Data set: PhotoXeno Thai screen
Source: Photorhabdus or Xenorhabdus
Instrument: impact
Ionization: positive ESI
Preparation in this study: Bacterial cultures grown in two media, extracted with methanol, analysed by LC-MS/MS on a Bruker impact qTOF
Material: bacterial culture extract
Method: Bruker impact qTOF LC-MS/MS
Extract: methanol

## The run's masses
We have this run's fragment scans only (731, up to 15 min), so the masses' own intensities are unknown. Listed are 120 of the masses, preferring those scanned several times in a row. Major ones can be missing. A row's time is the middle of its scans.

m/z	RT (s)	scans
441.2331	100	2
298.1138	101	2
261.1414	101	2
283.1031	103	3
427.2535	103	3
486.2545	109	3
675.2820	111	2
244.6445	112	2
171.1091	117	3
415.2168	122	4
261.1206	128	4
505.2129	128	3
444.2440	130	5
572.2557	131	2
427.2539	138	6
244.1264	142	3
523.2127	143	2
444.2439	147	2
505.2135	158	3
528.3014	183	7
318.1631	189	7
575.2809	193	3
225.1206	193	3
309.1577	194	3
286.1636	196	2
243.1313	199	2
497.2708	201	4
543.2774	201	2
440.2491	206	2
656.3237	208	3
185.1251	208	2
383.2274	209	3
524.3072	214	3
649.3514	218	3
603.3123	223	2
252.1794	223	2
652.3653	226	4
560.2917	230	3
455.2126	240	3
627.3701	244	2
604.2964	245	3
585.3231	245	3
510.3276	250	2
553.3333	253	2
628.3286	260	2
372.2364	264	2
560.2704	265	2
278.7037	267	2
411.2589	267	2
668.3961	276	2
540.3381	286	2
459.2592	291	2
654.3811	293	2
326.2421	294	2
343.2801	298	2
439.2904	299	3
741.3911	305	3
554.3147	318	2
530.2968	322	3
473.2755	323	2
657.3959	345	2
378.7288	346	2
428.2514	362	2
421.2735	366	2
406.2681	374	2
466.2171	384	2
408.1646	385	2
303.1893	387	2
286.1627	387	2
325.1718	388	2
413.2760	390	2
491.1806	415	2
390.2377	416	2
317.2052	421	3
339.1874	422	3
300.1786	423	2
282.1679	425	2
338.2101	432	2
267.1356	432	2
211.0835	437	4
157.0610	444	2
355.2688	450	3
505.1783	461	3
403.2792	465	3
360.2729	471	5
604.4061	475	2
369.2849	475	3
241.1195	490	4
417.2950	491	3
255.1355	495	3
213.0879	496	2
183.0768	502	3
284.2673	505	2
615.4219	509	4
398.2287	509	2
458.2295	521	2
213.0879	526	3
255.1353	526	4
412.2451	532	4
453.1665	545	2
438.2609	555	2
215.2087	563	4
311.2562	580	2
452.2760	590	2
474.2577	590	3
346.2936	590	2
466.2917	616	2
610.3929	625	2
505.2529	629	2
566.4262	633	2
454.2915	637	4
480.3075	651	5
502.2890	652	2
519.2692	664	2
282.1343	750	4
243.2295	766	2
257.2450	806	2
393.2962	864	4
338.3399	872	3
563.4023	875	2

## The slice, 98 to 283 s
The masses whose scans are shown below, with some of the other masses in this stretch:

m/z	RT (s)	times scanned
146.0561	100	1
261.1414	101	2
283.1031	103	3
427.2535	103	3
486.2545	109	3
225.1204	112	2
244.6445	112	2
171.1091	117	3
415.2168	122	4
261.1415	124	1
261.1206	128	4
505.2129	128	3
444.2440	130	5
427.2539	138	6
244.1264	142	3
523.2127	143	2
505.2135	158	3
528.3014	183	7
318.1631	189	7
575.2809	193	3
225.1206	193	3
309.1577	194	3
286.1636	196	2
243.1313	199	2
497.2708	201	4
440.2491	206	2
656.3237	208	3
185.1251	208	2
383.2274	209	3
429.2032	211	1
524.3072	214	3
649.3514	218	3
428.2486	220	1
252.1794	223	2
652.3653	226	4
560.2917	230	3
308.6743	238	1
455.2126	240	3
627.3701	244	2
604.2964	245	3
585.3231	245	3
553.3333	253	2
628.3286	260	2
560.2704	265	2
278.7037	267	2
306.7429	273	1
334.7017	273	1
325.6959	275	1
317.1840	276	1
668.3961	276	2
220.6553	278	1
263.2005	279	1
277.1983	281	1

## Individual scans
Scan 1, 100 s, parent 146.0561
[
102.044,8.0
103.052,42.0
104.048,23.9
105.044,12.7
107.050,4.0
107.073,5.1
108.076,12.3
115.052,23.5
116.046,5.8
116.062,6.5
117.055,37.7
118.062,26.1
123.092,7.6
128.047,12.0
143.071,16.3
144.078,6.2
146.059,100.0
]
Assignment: Precursor loses CO to 118.062, CH2O to 116.046, HNCO to 103.052.

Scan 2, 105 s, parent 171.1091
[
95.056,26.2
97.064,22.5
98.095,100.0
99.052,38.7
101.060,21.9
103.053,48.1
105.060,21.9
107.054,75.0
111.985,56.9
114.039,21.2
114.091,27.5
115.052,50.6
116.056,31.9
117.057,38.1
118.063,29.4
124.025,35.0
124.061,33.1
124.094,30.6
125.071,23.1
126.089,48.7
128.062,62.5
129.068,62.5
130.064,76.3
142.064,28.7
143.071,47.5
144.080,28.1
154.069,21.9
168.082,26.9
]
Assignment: Precursor loses CH3NO to 126.089.

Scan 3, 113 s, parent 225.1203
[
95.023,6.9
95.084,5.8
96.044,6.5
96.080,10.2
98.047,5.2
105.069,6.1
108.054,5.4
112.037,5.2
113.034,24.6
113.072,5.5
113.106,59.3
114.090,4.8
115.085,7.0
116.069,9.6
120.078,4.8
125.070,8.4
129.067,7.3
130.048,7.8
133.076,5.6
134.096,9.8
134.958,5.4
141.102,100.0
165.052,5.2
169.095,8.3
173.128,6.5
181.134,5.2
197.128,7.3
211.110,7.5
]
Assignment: Best ion formula, uncertain: C11H17N2O3+. A better scan would help confirm this.
Peaks:
- 197.128 = C10H17N2O2+ loss of CO
- 181.134 = C10H17N2O+ loss of CO2
- 169.095 = C8H13N2O2+ loss of C3H4O
- 165.052 = C9H9O3+ loss of C2H8N2
- 141.102 = C7H13N2O+ loss of C4H4O2
- 134.096 = C9H12N+ loss of C2H5NO3
- 133.076 = C8H9N2+ loss of C3H8O3
- 130.048 = C5H8NO3+ loss of C6H9N
- 129.067 = C5H9N2O2+ loss of C6H8O
- 125.070 = C6H9N2O+ loss of C5H8O2
- 116.069 = C5H10NO2+ loss of C6H7NO
- 115.085 = C5H11N2O+ loss of C6H6O2
- 114.090 = C6H12NO+ loss of C5H5NO2
- 113.106 = C6H13N2+ loss of C5H4O3
- 113.072 = C5H9N2O+ loss of C6H8O2
- 113.034 = C4H5N2O2+ loss of C7H12O
- 112.037 = C5H6NO2+ loss of C6H11NO
- 105.069 = C8H9+ loss of C3H8N2O3
- 96.080 = C6H10N+ loss of C5H7NO3
- 96.044 = C5H6NO+ loss of C6H11NO2
- 95.084 = C7H11+ loss of C4H6N2O3
- 95.023 = C4H3N2O+ loss of C7H14O2

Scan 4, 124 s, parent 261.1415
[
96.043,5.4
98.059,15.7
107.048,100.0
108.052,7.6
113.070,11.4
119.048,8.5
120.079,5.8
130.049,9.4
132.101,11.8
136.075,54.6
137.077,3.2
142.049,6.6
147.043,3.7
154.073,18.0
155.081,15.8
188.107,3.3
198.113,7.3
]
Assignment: Best ion formula, uncertain: C11H21N2O5+.
Peaks:
- 198.113 = C10H16NO3+ loss of CH5NO2
- 155.081 = C7H11N2O2+ loss of C4H10O3
- 142.049 = C6H8NO3+ loss of C5H13NO2
- 136.075 = C8H10NO+
- 132.101 = C6H14NO2+ loss of C5H7NO3
- 130.049 = C5H8NO3+ loss of C6H13NO2
- 119.048 = C8H7O+
- 113.070 = C5H9N2O+ loss of C6H12O4
- 107.048 = C7H7O+
- 98.059 = C5H8NO+ loss of C6H13NO4
- 96.043 = C5H6NO+ loss of C6H15NO4

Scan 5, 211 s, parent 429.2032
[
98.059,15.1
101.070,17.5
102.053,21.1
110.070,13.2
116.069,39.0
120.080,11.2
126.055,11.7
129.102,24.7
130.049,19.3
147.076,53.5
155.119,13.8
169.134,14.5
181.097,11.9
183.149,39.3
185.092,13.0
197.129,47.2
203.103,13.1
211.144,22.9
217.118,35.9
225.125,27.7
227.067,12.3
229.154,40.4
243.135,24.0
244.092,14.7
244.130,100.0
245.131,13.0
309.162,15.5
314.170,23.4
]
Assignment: Tentative formulas, best first: C20H33N2O6S+, score 0.09. Small ions: 155.119 C8H15N2O+, 116.069 C5H10NO2+, 102.053 C4H8NO2+, 101.070 C4H9N2O+.

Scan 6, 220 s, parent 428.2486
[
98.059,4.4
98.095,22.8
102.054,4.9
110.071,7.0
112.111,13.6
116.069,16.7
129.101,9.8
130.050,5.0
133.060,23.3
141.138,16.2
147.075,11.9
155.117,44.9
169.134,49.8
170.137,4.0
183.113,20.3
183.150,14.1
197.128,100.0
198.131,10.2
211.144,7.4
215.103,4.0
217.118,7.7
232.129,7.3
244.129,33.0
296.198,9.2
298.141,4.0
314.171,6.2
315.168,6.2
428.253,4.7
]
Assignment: Small ions: 141.138 C8H17N2+, 116.069 C5H10NO2+, 112.111 C7H14N+, 98.095 C6H12N+.

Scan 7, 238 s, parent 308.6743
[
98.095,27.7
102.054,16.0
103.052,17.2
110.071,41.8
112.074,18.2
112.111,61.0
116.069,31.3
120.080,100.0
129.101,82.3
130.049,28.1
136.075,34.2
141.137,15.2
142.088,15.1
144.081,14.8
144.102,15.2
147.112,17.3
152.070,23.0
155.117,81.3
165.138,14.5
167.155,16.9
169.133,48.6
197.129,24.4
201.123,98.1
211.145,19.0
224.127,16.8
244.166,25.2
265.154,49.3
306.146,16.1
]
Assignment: Small ions: 102.054 C4H8NO2+, 98.095 C6H12N+.

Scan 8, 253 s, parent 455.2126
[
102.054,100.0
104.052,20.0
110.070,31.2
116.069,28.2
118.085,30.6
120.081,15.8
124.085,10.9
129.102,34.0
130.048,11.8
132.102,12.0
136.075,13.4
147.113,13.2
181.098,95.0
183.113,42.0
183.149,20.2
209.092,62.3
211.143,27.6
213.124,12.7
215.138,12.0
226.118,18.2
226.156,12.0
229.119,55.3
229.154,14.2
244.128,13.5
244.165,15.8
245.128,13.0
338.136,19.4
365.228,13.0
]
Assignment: Composition C20H31N4O8+; not identified further.
Peaks:
- 245.128 = C14H17N2O2+
- 244.165 = C11H22N3O3+
- 244.128 = C10H18N3O4+
- 229.154 = C11H21N2O3+
- 226.156 = C16H20N+
- 226.118 = C10H16N3O3+
- 215.138 = C10H19N2O3+
- 211.143 = C11H19N2O2+
- 209.092 = C10H13N2O3+
- 183.149 = C10H19N2O+
- 183.113 = C9H15N2O2+
- 181.098 = C9H13N2O2+
- 147.113 = C6H15N2O2+
- 136.075 = C8H10NO+
- 132.102 = C6H14NO2+
- 130.048 = C5H8NO3+
- 129.102 = C6H13N2O+
- 124.085 = C6H10N3+
- 118.085 = C5H12NO2+
- 116.069 = C5H10NO2+
- 110.070 = C5H8N3+
- 102.054 = C4H8NO2+

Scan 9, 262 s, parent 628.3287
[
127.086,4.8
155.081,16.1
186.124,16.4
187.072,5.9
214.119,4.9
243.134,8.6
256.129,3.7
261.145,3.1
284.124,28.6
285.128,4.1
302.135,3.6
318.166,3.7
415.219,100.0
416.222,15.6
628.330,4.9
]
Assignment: C27H46N7O10+; most likely C27H45N7O10 as [M+H]+. No structure assigned.
Ranked candidates for C27H45N7O10 [M+H]+:
- 0.08 CCC(C)C(NC(=O)C(CCC(=O)O)NC(=O)CNC(=O)C1CCCN1C(=O)C(NC(=O)C(N)CC(N)=O)C(C)C)C(=O)O (in silico)
- 0.03 CC(C)CC(NC(=O)C(CCC(=O)O)NC(=O)CNC(=O)C1CCCN1C(=O)C(NC(=O)C(N)CC(N)=O)C(C)C)C(=O)O (in silico)
- 0.89 not listed
Peaks:
- 628.330 = C27H46N7O10+ precursor
- 186.124 = C8H16N3O2+
- 155.081 = C7H11N2O2+
- 127.086 = C6H11N2O+

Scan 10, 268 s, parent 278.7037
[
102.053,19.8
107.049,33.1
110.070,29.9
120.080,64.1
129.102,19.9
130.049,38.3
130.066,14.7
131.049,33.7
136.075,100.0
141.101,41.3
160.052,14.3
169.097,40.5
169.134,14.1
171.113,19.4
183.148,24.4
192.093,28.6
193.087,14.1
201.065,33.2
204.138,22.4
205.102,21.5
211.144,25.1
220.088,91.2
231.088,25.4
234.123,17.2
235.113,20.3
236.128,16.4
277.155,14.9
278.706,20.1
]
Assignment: Not annotated.

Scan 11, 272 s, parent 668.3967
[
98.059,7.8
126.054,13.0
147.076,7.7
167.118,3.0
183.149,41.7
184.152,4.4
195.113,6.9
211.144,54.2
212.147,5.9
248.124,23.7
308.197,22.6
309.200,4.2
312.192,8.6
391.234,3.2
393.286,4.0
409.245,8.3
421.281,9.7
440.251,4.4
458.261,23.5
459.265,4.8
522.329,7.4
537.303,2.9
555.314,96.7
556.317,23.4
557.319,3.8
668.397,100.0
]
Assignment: [M+H]+ of C31H53N7O9; a weak lead is CCC(C)C(N)C(=O)N1CCCC1C(=O)N1CCCC1C(=O)NC(CC(C)C)C(=O)NC(C(=O)NC(CCC(N)=O)C(=O)O)C(C)O or something close to it. Likely class: Polypeptides. A better scan would help confirm this.
Ranked candidates for C31H53N7O9 [M+H]+:
- 0.19 CCC(C)C(N)C(=O)N1CCCC1C(=O)N1CCCC1C(=O)NC(CC(C)C)C(=O)NC(C(=O)NC(CCC(N)=O)C(=O)O)C(C)O
- 0.81 not listed
Peaks:
- 668.397 = C31H54N7O9+ precursor
- 440.251 = C20H34N5O6+
- 211.144 = C11H19N2O2+
- 195.113 = C10H15N2O2+
- 183.149 = C10H19N2O+
- 147.076 = C5H11N2O3+
- 126.054 = C6H8NO2+
- 98.059 = C5H8NO+

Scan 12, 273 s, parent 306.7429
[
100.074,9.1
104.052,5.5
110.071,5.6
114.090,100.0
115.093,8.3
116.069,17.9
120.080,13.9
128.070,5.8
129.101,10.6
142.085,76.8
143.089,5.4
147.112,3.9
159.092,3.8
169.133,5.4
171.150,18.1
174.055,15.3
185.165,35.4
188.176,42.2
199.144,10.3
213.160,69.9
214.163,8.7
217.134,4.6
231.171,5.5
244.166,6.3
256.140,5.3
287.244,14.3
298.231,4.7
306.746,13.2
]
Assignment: No confident match or formula.

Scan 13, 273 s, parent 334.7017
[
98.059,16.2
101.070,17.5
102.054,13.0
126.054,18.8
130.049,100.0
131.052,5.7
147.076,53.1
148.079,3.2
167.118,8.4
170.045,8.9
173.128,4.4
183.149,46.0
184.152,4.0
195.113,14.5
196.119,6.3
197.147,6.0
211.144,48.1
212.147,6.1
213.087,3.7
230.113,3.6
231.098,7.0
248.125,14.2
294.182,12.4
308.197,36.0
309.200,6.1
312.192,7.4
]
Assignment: Small ions: 102.054 C4H8NO2+, 101.070 C4H9N2O+.

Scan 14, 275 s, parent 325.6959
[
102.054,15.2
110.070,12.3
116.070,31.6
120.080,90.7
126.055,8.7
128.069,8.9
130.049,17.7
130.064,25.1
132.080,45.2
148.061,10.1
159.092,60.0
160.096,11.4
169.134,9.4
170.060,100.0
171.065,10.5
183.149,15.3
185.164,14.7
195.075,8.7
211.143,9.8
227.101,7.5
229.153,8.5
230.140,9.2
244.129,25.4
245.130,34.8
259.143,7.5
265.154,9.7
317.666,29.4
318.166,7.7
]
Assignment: Small ions: 116.070 C5H10NO2+, 102.054 C4H8NO2+.

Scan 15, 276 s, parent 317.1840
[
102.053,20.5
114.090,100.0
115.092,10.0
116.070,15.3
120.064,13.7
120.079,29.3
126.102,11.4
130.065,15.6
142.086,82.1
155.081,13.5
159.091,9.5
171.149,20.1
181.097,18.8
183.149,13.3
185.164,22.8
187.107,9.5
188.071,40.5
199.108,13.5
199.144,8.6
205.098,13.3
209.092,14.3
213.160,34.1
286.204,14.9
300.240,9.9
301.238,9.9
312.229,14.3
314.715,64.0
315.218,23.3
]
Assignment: Small ions: 120.064 C4H10NO3+, 116.070 C5H10NO2+, 102.053 C4H8NO2+.

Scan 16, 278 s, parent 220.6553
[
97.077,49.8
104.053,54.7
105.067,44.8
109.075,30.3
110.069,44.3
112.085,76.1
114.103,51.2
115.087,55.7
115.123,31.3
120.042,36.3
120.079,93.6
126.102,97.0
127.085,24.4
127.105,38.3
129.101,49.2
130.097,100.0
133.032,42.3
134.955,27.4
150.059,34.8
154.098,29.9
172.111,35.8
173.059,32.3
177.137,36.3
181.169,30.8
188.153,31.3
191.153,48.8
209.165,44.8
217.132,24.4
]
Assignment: No annotation.

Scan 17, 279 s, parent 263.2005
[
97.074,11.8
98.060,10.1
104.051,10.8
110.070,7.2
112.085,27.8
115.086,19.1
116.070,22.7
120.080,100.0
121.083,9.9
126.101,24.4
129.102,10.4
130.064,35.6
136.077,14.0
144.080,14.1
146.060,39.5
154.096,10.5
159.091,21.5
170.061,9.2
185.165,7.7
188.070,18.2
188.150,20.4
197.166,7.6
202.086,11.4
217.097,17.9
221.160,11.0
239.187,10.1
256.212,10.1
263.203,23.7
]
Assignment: No annotation.

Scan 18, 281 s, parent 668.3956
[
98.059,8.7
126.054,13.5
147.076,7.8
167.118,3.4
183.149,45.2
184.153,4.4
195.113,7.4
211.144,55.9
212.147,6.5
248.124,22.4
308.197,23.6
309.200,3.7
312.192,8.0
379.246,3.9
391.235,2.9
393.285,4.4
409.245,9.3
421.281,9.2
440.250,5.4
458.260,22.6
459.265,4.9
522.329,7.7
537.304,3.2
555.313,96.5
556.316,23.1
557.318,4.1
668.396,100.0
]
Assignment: [M+H]+ of C31H53N7O9; a weak lead is CCC(C)C(N)C(=O)N1CCCC1C(=O)N1CCCC1C(=O)NC(CC(C)C)C(=O)NC(C(=O)NC(CCC(N)=O)C(=O)O)C(C)O or something close to it. Likely class: Polypeptides.
Ranked candidates for C31H53N7O9 [M+H]+:
- 0.37 CCC(C)C(N)C(=O)N1CCCC1C(=O)N1CCCC1C(=O)NC(CC(C)C)C(=O)NC(C(=O)NC(CCC(N)=O)C(=O)O)C(C)O
- 0.03 CCC(C)C(N)C(=O)N1CCCC1C(=O)N1CCCC1C(=O)NC(C(=O)NC(C(=O)NC(CCC(N)=O)C(=O)O)C(C)O)C(C)CC (in silico)
- 0.60 not listed
Peaks:
- 668.396 = C31H54N7O9+ precursor
- 522.329 = C26H44N5O6+ loss of C5H10N2O3
- 440.250 = C20H34N5O6+
- 211.144 = C11H19N2O2+
- 195.113 = C10H15N2O2+
- 183.149 = C10H19N2O+
- 147.076 = C5H11N2O3+
- 126.054 = C6H8NO2+
- 98.059 = C5H8NO+

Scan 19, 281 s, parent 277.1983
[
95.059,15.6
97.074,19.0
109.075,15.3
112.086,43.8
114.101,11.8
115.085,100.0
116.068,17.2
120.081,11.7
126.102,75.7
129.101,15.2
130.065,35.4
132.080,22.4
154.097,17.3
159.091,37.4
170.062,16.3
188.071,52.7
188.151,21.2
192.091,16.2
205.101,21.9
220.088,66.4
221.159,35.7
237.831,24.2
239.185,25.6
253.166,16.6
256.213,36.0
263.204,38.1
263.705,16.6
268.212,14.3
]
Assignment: Small ions: 115.085 C5H11N2O+.

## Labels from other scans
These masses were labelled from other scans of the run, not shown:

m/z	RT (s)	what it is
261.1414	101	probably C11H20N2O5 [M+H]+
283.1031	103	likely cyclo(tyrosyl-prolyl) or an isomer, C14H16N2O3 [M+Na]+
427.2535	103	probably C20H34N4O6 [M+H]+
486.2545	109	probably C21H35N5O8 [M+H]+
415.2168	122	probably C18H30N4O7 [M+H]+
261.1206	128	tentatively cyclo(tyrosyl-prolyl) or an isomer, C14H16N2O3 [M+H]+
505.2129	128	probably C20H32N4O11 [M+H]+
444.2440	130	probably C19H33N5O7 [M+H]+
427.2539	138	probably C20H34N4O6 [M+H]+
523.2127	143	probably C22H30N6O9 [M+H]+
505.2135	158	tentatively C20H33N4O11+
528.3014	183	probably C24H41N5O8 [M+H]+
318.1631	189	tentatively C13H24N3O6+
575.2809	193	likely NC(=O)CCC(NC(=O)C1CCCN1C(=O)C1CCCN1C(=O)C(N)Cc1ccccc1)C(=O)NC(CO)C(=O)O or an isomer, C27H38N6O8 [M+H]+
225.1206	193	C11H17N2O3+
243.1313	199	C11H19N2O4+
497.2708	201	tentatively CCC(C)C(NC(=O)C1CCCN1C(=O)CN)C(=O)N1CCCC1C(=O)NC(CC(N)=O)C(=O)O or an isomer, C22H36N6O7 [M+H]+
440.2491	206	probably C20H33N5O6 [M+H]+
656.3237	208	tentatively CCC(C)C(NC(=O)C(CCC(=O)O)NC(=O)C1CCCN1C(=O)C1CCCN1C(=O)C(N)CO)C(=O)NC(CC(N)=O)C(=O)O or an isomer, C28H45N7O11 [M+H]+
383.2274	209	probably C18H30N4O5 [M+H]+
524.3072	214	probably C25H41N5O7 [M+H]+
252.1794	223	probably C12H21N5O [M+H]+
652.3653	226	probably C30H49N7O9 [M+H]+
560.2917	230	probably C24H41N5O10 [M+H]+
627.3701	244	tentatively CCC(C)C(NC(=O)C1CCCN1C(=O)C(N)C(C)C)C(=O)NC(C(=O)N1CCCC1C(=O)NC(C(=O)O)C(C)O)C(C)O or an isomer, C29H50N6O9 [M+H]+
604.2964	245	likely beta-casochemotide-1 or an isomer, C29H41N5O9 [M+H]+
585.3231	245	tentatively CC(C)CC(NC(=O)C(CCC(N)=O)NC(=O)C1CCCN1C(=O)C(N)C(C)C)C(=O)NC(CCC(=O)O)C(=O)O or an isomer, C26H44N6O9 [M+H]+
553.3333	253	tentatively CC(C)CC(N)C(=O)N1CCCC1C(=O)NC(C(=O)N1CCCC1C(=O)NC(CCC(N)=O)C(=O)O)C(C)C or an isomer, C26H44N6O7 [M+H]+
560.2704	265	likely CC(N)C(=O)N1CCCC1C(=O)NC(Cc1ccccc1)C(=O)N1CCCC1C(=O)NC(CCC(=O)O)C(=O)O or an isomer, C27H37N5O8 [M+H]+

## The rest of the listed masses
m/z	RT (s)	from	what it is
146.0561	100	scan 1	no label
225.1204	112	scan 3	tentatively C11H17N2O3+
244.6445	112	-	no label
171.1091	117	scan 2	no label
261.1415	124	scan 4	tentatively C11H21N2O5+
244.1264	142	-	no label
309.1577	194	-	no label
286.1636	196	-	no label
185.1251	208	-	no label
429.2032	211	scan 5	no label
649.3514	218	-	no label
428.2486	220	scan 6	no label
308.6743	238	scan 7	no label
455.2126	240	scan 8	C20H31N4O8+
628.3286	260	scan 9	probably C27H45N7O10 [M+H]+
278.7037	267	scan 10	no label
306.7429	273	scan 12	no label
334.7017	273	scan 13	no label
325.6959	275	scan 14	no label
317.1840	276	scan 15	no label
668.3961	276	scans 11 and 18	tentatively CCC(C)C(N)C(=O)N1CCCC1C(=O)N1CCCC1C(=O)NC(CC(C)C)C(=O)NC(C(=O)NC(CCC(N)=O)C(=O)O)C(C)O or an isomer, C31H53N7O9 [M+H]+
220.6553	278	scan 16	no label
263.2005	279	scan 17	no label
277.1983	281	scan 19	no label